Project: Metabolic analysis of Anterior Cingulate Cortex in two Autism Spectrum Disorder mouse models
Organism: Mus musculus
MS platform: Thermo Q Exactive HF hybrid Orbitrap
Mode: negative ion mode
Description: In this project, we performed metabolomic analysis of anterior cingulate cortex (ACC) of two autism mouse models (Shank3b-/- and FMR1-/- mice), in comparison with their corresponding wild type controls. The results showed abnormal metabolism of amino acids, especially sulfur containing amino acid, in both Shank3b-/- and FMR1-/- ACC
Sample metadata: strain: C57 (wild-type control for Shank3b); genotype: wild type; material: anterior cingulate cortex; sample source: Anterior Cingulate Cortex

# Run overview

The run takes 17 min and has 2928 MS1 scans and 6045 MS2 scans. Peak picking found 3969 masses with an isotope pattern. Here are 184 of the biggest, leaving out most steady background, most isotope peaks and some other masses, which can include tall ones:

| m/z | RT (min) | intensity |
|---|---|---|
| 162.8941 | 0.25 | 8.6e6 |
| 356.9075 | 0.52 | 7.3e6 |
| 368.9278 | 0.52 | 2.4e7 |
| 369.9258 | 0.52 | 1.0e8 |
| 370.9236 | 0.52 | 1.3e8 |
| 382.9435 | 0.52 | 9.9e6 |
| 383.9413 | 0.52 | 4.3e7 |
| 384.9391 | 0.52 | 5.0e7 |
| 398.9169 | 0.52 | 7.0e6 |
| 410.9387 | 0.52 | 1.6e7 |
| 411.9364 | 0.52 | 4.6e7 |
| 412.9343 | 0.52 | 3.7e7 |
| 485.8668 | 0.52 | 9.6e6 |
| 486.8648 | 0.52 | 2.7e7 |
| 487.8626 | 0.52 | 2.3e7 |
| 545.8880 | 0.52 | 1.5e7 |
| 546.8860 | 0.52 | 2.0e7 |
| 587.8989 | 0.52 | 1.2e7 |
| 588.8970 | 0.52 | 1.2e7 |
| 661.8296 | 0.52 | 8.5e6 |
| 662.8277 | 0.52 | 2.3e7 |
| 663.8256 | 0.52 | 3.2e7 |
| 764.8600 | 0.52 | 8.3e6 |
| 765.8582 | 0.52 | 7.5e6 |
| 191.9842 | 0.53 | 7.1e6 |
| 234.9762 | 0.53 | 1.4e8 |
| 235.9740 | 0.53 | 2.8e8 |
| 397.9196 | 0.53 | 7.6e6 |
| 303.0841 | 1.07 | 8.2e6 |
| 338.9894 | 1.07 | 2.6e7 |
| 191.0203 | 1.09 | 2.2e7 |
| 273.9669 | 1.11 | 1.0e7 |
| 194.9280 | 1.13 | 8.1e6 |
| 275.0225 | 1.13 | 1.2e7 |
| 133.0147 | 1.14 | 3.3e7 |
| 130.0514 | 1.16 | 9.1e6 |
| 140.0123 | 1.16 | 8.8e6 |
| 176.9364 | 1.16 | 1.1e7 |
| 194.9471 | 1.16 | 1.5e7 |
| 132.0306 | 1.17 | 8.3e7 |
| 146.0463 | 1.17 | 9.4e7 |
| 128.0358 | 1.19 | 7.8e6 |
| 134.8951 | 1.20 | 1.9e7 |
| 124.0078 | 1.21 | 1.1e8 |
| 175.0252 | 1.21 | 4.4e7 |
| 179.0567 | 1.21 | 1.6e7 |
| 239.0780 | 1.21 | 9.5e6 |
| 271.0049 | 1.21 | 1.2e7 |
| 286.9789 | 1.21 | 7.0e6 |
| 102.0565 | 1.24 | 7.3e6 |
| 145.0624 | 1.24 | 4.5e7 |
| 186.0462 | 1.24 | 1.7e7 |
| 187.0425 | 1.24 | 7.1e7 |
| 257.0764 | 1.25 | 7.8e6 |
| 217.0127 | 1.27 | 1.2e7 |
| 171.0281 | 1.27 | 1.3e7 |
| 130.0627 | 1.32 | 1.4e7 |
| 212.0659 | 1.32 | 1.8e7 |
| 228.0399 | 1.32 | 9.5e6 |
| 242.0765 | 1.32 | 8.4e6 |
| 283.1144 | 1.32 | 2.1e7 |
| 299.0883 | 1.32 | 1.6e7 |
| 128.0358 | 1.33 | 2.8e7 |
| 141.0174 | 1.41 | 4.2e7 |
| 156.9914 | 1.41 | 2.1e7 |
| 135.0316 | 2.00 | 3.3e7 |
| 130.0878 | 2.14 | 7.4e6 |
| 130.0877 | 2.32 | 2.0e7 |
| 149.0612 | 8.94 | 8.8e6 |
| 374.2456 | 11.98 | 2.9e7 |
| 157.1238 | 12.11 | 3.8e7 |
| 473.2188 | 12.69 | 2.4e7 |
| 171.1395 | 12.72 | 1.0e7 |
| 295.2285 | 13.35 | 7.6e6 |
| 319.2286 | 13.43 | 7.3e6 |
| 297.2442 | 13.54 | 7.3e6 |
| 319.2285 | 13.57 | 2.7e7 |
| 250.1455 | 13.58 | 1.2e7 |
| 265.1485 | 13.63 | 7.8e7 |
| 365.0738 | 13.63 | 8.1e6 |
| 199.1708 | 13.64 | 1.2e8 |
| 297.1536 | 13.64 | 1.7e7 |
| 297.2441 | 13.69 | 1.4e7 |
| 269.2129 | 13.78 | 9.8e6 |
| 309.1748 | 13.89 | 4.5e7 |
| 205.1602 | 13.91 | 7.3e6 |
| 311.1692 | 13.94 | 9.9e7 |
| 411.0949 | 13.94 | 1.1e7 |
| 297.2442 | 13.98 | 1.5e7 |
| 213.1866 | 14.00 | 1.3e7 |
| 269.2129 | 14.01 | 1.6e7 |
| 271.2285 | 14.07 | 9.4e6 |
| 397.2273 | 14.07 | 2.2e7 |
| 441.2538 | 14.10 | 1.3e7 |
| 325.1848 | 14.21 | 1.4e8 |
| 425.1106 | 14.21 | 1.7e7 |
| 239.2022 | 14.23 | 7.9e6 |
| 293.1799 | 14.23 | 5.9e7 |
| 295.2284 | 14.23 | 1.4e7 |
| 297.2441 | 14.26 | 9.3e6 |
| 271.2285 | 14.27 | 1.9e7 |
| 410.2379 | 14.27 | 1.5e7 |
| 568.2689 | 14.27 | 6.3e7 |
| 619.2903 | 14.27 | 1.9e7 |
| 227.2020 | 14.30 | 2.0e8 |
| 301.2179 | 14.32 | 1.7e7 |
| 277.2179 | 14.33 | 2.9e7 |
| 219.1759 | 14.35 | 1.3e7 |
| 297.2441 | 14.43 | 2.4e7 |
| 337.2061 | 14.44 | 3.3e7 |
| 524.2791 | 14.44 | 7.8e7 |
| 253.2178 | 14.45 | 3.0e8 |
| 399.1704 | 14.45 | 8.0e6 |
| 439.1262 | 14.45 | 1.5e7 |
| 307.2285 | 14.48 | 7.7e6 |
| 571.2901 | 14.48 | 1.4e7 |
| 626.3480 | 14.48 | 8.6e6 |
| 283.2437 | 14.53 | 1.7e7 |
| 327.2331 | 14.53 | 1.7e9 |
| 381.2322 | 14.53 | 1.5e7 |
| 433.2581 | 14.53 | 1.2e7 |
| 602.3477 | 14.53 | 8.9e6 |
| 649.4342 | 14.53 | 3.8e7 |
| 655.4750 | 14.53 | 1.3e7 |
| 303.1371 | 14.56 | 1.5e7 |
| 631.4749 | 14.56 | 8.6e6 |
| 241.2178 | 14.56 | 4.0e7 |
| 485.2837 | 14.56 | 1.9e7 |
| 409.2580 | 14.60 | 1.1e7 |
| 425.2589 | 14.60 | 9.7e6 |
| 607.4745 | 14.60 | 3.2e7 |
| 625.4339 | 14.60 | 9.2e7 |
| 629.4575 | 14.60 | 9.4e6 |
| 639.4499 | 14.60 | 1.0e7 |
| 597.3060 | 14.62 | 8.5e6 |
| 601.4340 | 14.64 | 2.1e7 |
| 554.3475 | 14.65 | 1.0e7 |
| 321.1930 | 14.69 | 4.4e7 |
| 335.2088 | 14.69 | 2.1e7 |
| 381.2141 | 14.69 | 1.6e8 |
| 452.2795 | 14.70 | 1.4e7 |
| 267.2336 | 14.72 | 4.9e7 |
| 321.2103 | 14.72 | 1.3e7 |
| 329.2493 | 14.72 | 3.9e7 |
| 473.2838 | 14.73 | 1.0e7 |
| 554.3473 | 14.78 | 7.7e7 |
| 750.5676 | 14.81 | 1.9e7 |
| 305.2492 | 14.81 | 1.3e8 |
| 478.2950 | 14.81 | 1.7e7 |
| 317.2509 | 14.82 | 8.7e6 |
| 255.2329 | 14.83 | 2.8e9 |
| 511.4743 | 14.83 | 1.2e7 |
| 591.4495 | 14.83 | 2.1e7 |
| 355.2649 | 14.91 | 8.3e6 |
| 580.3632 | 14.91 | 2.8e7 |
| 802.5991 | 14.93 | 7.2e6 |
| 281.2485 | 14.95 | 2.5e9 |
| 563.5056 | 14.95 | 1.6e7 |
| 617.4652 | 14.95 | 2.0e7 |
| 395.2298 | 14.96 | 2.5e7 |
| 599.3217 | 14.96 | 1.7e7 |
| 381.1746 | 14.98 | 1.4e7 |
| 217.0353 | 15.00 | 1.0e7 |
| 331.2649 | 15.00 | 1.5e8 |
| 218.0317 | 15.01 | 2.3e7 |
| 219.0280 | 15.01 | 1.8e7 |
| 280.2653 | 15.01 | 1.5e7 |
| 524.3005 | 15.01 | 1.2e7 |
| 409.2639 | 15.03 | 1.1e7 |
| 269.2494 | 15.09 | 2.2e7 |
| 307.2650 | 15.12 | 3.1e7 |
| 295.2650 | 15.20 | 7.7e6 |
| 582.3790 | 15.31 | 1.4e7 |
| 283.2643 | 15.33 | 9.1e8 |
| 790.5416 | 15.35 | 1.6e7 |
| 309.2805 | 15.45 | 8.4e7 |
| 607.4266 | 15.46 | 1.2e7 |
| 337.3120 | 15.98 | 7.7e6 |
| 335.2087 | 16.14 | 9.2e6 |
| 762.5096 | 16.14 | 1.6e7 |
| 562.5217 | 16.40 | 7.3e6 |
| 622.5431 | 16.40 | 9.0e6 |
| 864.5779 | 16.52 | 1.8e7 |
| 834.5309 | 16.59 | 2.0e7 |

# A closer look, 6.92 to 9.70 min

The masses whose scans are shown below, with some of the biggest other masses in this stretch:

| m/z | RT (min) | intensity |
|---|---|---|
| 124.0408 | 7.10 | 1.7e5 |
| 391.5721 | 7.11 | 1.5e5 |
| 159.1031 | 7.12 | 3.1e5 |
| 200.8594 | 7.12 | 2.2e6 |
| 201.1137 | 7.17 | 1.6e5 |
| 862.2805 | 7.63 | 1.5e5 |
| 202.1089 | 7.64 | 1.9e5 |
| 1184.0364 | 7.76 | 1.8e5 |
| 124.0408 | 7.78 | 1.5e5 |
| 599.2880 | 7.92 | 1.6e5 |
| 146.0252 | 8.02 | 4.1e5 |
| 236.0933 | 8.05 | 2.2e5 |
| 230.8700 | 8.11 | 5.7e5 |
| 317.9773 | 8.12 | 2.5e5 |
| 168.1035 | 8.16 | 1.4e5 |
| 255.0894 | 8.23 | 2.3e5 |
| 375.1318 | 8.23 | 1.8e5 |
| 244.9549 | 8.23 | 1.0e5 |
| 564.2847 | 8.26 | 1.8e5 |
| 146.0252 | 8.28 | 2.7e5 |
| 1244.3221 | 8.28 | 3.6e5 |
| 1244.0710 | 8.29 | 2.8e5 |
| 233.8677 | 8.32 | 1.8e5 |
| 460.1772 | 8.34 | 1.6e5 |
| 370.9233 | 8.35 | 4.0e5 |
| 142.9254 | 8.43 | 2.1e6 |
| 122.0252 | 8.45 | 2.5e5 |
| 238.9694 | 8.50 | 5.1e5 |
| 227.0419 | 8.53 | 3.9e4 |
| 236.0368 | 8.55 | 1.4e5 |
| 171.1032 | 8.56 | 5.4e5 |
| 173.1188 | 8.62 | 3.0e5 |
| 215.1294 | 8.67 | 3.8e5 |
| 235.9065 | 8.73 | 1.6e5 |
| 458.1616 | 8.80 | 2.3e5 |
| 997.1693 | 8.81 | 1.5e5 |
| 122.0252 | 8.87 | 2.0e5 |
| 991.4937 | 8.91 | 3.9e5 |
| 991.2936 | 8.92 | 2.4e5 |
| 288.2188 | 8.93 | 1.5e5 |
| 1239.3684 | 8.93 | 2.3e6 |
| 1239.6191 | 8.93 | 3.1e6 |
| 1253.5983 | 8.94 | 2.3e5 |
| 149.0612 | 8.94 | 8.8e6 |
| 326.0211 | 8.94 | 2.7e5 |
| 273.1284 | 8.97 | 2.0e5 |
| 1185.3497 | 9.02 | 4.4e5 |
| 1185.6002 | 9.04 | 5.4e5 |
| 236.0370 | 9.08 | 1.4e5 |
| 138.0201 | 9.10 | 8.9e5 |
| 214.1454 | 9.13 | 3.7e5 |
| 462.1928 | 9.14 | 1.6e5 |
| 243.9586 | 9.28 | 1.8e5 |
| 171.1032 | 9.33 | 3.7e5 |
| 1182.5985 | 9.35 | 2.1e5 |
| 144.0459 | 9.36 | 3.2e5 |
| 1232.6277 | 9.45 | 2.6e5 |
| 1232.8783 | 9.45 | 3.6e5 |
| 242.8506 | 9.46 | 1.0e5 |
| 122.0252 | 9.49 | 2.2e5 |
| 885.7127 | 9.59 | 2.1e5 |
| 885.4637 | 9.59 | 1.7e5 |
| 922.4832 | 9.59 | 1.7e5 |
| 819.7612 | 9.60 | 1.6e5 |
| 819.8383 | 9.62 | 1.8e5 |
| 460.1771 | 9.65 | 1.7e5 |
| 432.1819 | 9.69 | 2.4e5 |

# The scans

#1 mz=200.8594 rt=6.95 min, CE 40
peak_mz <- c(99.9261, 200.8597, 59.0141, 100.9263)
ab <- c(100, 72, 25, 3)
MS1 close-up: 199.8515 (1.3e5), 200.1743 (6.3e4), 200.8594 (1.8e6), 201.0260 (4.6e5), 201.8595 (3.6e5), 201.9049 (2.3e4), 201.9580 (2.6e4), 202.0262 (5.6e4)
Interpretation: Likely inorganic or metal-containing ion. A better scan would help confirm this.

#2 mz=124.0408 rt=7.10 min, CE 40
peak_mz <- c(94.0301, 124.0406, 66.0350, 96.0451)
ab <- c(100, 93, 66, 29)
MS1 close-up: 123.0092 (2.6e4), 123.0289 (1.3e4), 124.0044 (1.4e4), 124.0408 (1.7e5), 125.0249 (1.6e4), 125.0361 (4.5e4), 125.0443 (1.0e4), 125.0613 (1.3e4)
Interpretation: Ion C6H6NO2-, likely [M-H]- of C6H7NO2; structure open.
Fragment ions: 124.0406 C6H6NO2- precursor | 96.0451 C5H6NO- loss of CO | 94.0301 C5H4NO- loss of CH2O | 66.0350 C4H4N- loss of C2H2O2
Possible structures for C6H7NO2 [M-H]- (probability): 5-(hydroxymethyl)-1H-pyrrole-2-carbaldehyde, O=Cc1ccc(CO)[nH]1, p=24% | 4-(hydroxymethyl)-1H-pyrrole-2-carbaldehyde, O=Cc1cc(CO)c[nH]1, p=13% | 3-(hydroxymethyl)-1H-pyrrole-2-carbaldehyde, O=Cc1[nH]ccc1CO, p=9% | none of these, p=54%

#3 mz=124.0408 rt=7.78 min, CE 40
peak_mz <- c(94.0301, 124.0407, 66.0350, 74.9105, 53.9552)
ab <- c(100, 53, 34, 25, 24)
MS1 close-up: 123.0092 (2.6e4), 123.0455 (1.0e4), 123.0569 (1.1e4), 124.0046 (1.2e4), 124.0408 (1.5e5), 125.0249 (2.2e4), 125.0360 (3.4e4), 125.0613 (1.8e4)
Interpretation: Ion C6H6NO2-, likely [M-H]- of C6H7NO2; structure open.
Fragment ions: 124.0407 C6H6NO2- precursor | 94.0301 C5H4NO- loss of CH2O | 66.0350 C4H4N- loss of C2H2O2
Possible structures for C6H7NO2 [M-H]- (probability): 5-(hydroxymethyl)-1H-pyrrole-2-carbaldehyde, O=Cc1ccc(CO)[nH]1, p=12% | 3-Hydroxypyridine-2-methanol, OCc1ncccc1O, p=4% | none of these, p=84%

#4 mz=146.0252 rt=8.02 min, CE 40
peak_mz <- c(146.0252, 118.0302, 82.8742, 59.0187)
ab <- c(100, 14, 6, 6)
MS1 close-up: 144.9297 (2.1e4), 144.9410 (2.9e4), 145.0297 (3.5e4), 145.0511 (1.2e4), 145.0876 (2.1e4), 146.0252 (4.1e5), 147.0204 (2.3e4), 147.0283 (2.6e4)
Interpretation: Ion C8H4NO2-, likely [M-H]- of C8H5NO2; structure open.
Fragment ions: 146.0252 C8H4NO2- precursor | 118.0302 C7H4NO- loss of CO
Possible structures for C8H5NO2 [M-H]- (probability): Isatin, O=C1C(O)=Nc2ccccc21, p=48% | 1H-indole-6,7-dione, O=C1C=Cc2cc[nH]c2C1=O, p=7% | 2-hydroxy-4-isocyanobenzaldehyde, [C-]#[N+]c1ccc(C=O)c(O)c1, p=6% | none of these, p=39%

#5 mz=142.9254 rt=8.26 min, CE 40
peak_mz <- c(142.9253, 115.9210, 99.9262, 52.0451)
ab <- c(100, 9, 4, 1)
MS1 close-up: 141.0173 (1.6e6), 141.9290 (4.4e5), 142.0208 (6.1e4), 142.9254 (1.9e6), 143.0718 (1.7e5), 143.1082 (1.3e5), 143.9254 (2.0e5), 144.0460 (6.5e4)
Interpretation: Tentative composition C3BrN2-. A better scan would help confirm this.

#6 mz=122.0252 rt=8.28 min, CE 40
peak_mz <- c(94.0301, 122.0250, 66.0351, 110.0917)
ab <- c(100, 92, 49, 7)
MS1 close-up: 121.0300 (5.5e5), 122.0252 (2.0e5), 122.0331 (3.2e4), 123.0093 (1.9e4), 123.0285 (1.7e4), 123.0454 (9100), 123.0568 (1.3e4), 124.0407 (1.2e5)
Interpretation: Ion C6H4NO2-, likely [M-H]- of C6H5NO2; structure open.
Fragment ions: 122.0250 C6H4NO2- precursor | 94.0301 C5H4NO- loss of CO | 66.0351 C4H4N- loss of C2O2
Possible structures for C6H5NO2 [M-H]- (probability): 4-oxo-1H-pyridine-2-carbaldehyde, O=Cc1cc(=O)cc[nH]1, p=7% | 3-hydroxypyridine-2-carbaldehyde, O=Cc1ncccc1O, p=3% | 5-hydroxypyridine-2-carbaldehyde, O=Cc1ccc(O)cn1, p=3% | none of these, p=87%

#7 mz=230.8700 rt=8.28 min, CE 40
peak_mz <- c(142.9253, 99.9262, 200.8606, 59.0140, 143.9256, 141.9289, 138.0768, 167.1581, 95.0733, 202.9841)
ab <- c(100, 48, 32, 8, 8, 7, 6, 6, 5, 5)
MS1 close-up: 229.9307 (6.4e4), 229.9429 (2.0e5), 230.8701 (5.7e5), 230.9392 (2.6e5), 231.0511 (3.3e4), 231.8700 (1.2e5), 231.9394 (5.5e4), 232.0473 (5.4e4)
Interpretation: Likely inorganic or metal-containing ion.

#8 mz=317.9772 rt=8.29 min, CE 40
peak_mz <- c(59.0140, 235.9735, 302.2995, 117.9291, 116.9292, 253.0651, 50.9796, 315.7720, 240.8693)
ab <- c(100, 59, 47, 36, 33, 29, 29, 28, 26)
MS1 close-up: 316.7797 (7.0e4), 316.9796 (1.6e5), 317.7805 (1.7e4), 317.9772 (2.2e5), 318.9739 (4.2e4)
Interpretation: Likely inorganic or metal-containing ion.

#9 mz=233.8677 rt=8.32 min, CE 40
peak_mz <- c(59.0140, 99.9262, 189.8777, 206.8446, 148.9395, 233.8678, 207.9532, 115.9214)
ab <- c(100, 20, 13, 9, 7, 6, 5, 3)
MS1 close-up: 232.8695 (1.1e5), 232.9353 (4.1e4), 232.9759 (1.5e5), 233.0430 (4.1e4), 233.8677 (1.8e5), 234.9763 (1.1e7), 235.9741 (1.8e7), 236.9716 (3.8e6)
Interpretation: Likely inorganic or metal-containing ion.

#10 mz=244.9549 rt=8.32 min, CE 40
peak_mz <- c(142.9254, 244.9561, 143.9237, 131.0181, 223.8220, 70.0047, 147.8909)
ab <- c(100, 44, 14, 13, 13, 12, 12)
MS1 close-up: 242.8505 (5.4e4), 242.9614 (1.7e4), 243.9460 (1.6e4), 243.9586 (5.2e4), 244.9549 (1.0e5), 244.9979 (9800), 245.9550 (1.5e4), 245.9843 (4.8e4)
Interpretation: Likely inorganic or metal-containing ion.

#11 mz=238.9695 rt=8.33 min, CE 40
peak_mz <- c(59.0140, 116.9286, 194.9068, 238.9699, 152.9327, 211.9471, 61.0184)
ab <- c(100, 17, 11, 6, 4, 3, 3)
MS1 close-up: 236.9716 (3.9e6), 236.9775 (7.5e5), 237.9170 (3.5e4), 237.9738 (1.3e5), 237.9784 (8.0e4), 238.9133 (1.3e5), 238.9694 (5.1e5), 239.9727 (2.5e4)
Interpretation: Ranked ion formulas (unconfirmed): C6H7O6S2- 0.29. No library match.

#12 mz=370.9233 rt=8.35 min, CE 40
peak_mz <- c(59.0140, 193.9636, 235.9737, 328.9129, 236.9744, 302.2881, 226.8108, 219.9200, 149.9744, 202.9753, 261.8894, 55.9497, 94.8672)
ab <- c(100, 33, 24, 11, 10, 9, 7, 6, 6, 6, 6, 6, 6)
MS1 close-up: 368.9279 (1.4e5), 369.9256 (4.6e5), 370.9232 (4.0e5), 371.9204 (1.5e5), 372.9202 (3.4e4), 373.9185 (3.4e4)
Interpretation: Likely inorganic or metal-containing ion.

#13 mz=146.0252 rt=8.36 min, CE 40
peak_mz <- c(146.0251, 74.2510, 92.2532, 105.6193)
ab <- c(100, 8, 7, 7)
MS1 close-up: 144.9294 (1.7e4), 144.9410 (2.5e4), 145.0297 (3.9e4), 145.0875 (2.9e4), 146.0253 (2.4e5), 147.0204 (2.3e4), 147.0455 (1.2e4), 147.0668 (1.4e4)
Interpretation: Tentative composition C8H4NO2-. A better scan would help confirm this.

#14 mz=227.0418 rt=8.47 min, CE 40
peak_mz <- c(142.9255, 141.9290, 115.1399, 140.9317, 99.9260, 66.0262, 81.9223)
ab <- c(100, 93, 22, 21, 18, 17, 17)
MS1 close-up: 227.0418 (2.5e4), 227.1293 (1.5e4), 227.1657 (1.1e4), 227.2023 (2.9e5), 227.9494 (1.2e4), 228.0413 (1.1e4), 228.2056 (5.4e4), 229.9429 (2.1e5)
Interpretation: Likely inorganic or metal-containing ion. The spectrum may be mixed.

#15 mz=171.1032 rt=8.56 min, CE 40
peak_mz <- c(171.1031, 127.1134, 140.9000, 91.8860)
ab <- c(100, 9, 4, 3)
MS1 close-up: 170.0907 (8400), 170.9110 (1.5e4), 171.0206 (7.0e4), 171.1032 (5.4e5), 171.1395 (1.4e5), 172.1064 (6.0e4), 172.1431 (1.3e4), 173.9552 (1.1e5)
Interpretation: Composition C9H15O3-; not identified further.
Fragment ions: 171.1031 C9H15O3- precursor | 127.1134 C8H15O- loss of CO2

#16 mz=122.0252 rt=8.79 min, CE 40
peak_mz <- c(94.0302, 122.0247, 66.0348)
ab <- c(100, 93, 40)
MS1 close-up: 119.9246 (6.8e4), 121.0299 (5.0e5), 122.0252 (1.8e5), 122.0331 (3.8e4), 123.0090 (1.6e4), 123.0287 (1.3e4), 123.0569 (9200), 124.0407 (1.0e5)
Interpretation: Ion C6H4NO2-, likely [M-H]- of C6H5NO2; structure open.
Fragment ions: 122.0247 C6H4NO2- precursor | 94.0302 C5H4NO- loss of CO | 66.0348 C4H4N- loss of C2O2
Possible structures for C6H5NO2 [M-H]- (probability): 1H-pyrrole-2,5-dicarbaldehyde, O=Cc1ccc(C=O)[nH]1, p=8% | 1H-pyrrole-2,4-dicarbaldehyde, O=Cc1c[nH]c(C=O)c1, p=5% | none of these, p=87%

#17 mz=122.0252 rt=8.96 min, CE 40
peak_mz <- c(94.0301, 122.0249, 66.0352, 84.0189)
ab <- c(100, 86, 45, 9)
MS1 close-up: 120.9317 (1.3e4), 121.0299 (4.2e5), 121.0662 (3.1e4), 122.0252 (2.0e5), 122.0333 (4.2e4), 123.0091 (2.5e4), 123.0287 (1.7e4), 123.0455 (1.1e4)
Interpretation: Ion C6H4NO2-, likely [M-H]- of C6H5NO2; structure open.
Fragment ions: 122.0249 C6H4NO2- precursor | 94.0301 C5H4NO- loss of CO | 66.0352 C4H4N- loss of C2O2
Possible structures for C6H5NO2 [M-H]- (probability): 4-oxo-1H-pyridine-2-carbaldehyde, O=Cc1cc(=O)cc[nH]1, p=6% | 2-oxo-2-(1H-pyrrol-2-yl)acetaldehyde, O=CC(=O)c1ccc[nH]1, p=3% | 3H-pyrrole-2,4-dicarbaldehyde, O=CC1=CN=C(C=O)C1, p=3% | none of these, p=88%

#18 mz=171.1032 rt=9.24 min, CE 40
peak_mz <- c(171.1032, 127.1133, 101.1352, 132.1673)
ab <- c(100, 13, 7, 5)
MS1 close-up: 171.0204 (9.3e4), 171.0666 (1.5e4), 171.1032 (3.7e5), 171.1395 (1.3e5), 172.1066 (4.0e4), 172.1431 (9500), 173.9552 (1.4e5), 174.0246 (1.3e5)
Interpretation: Composition C9H15O3-; not identified further.
Fragment ions: 171.1032 C9H15O3- precursor | 127.1133 C8H15O- loss of CO2

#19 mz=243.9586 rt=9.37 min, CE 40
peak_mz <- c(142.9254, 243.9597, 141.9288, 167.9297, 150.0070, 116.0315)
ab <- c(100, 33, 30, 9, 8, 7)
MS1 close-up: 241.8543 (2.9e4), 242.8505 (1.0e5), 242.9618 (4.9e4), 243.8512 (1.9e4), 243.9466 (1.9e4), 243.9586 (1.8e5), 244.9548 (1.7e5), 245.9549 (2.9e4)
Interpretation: Likely inorganic or metal-containing ion.

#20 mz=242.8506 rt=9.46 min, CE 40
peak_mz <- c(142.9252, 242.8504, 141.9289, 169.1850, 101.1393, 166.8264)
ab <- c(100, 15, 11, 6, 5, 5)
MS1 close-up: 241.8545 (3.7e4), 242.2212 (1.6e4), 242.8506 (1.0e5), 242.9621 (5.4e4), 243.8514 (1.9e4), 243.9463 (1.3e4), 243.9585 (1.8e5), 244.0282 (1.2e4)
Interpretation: Likely inorganic or metal-containing ion.

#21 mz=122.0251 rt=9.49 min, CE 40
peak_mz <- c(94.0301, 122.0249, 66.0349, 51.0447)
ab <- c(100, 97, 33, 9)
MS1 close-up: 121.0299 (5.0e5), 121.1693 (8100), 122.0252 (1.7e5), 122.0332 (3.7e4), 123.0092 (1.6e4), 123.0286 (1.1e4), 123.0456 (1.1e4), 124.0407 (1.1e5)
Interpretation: Ion C6H4NO2-, likely [M-H]- of C6H5NO2; structure open.
Fragment ions: 122.0249 C6H4NO2- precursor | 94.0301 C5H4NO- loss of CO | 66.0349 C4H4N- loss of C2O2
Possible structures for C6H5NO2 [M-H]- (probability): 3-Hydroxyisonicotinaldehyde, O=Cc1ccncc1O, p=7% | 2-methylpyridine-3,4-dione, CC1=NC=CC(=O)C1=O, p=5% | 4-oxo-1H-pyridine-2-carbaldehyde, O=Cc1cc(=O)cc[nH]1, p=5% | none of these, p=83%

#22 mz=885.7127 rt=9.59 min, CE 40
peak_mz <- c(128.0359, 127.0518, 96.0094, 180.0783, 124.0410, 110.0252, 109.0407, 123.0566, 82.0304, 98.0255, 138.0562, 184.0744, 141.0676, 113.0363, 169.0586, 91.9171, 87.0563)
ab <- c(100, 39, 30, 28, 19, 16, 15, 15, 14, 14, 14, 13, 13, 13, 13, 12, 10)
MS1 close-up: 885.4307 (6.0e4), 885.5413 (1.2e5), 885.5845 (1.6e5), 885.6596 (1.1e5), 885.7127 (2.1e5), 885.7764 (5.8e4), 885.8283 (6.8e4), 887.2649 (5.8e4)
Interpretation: Formula: undetermined. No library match. The spectrum may be mixed.

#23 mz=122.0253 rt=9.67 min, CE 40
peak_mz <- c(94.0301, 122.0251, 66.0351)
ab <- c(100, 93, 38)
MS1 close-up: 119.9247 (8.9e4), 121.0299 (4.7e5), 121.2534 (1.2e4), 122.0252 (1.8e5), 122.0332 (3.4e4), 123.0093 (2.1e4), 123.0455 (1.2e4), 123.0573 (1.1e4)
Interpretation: Ion C6H4NO2-, likely [M-H]- of C6H5NO2; structure open.
Fragment ions: 122.0251 C6H4NO2- precursor | 94.0301 C5H4NO- loss of CO | 66.0351 C4H4N- loss of C2O2
Possible structures for C6H5NO2 [M-H]- (probability): 1H-pyrrole-2,5-dicarbaldehyde, O=Cc1ccc(C=O)[nH]1, p=8% | 1H-pyrrole-2,4-dicarbaldehyde, O=Cc1c[nH]c(C=O)c1, p=5% | none of these, p=87%

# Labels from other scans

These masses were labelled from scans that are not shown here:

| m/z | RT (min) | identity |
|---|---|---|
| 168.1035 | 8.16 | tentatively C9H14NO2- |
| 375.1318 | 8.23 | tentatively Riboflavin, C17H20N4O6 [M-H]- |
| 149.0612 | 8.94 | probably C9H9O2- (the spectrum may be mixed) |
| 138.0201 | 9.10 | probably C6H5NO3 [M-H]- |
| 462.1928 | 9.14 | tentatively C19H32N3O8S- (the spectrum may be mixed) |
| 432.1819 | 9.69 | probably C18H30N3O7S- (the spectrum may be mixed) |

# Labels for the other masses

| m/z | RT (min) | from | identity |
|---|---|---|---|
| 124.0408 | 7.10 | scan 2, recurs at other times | probably C6H7NO2 [M-H]- (perhaps background, or a peak's tail) |
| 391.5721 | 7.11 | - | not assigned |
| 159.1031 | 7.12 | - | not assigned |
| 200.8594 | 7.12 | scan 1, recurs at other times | probably an inorganic or metal-containing ion (perhaps background, or a peak's tail) |
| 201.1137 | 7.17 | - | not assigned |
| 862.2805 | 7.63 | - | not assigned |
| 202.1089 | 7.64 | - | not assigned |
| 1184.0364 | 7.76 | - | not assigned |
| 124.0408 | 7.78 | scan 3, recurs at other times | probably C6H7NO2 [M-H]- (perhaps background, or a peak's tail) |
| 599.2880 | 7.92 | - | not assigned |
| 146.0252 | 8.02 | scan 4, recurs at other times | probably C8H5NO2 [M-H]- (perhaps background, or a peak's tail) |
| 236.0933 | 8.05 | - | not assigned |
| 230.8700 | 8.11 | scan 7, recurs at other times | probably an inorganic or metal-containing ion (perhaps background, or a peak's tail) |
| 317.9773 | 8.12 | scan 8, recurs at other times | probably an inorganic or metal-containing ion (perhaps background, or a peak's tail) |
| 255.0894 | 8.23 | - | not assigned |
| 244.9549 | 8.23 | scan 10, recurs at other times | probably an inorganic or metal-containing ion (perhaps background, or a peak's tail) |
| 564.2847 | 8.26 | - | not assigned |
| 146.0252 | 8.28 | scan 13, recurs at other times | tentatively C8H4NO2- (perhaps background, or a peak's tail) |
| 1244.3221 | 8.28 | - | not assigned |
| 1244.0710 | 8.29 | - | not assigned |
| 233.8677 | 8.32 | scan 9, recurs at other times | probably an inorganic or metal-containing ion (perhaps background, or a peak's tail) |
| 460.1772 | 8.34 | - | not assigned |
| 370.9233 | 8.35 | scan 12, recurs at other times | probably an inorganic or metal-containing ion (perhaps background, or a peak's tail) |
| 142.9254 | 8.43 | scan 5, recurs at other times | tentatively C3BrN2- (perhaps background, or a peak's tail) |
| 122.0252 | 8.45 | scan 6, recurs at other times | probably C6H5NO2 [M-H]- (perhaps background, or a peak's tail) |
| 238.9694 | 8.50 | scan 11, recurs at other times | not assigned (perhaps background, or a peak's tail) |
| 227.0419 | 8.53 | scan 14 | probably an inorganic or metal-containing ion |
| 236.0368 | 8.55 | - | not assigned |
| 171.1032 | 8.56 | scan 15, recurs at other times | C9H15O3- (perhaps background, or a peak's tail) |
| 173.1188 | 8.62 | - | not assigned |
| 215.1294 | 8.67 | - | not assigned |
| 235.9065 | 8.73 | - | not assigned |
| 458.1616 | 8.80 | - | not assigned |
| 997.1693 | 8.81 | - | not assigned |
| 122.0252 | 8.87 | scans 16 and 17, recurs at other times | probably C6H5NO2 [M-H]- (perhaps background, or a peak's tail) |
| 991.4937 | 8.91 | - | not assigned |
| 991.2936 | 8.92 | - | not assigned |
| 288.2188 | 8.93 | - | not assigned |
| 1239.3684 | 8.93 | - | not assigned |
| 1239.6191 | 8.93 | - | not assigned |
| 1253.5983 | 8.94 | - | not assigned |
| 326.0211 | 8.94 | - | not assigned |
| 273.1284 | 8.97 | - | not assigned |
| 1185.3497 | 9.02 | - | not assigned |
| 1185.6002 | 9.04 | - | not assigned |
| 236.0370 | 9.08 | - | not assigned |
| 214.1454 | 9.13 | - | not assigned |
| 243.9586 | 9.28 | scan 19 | probably an inorganic or metal-containing ion |
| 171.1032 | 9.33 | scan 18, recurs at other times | C9H15O3- (perhaps background, or a peak's tail) |
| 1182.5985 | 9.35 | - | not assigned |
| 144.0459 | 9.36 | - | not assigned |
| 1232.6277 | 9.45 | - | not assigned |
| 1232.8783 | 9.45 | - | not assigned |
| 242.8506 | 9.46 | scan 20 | probably an inorganic or metal-containing ion |
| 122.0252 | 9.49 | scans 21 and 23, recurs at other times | probably C6H5NO2 [M-H]- (perhaps background, or a peak's tail) |
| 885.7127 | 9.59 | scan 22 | not assigned |
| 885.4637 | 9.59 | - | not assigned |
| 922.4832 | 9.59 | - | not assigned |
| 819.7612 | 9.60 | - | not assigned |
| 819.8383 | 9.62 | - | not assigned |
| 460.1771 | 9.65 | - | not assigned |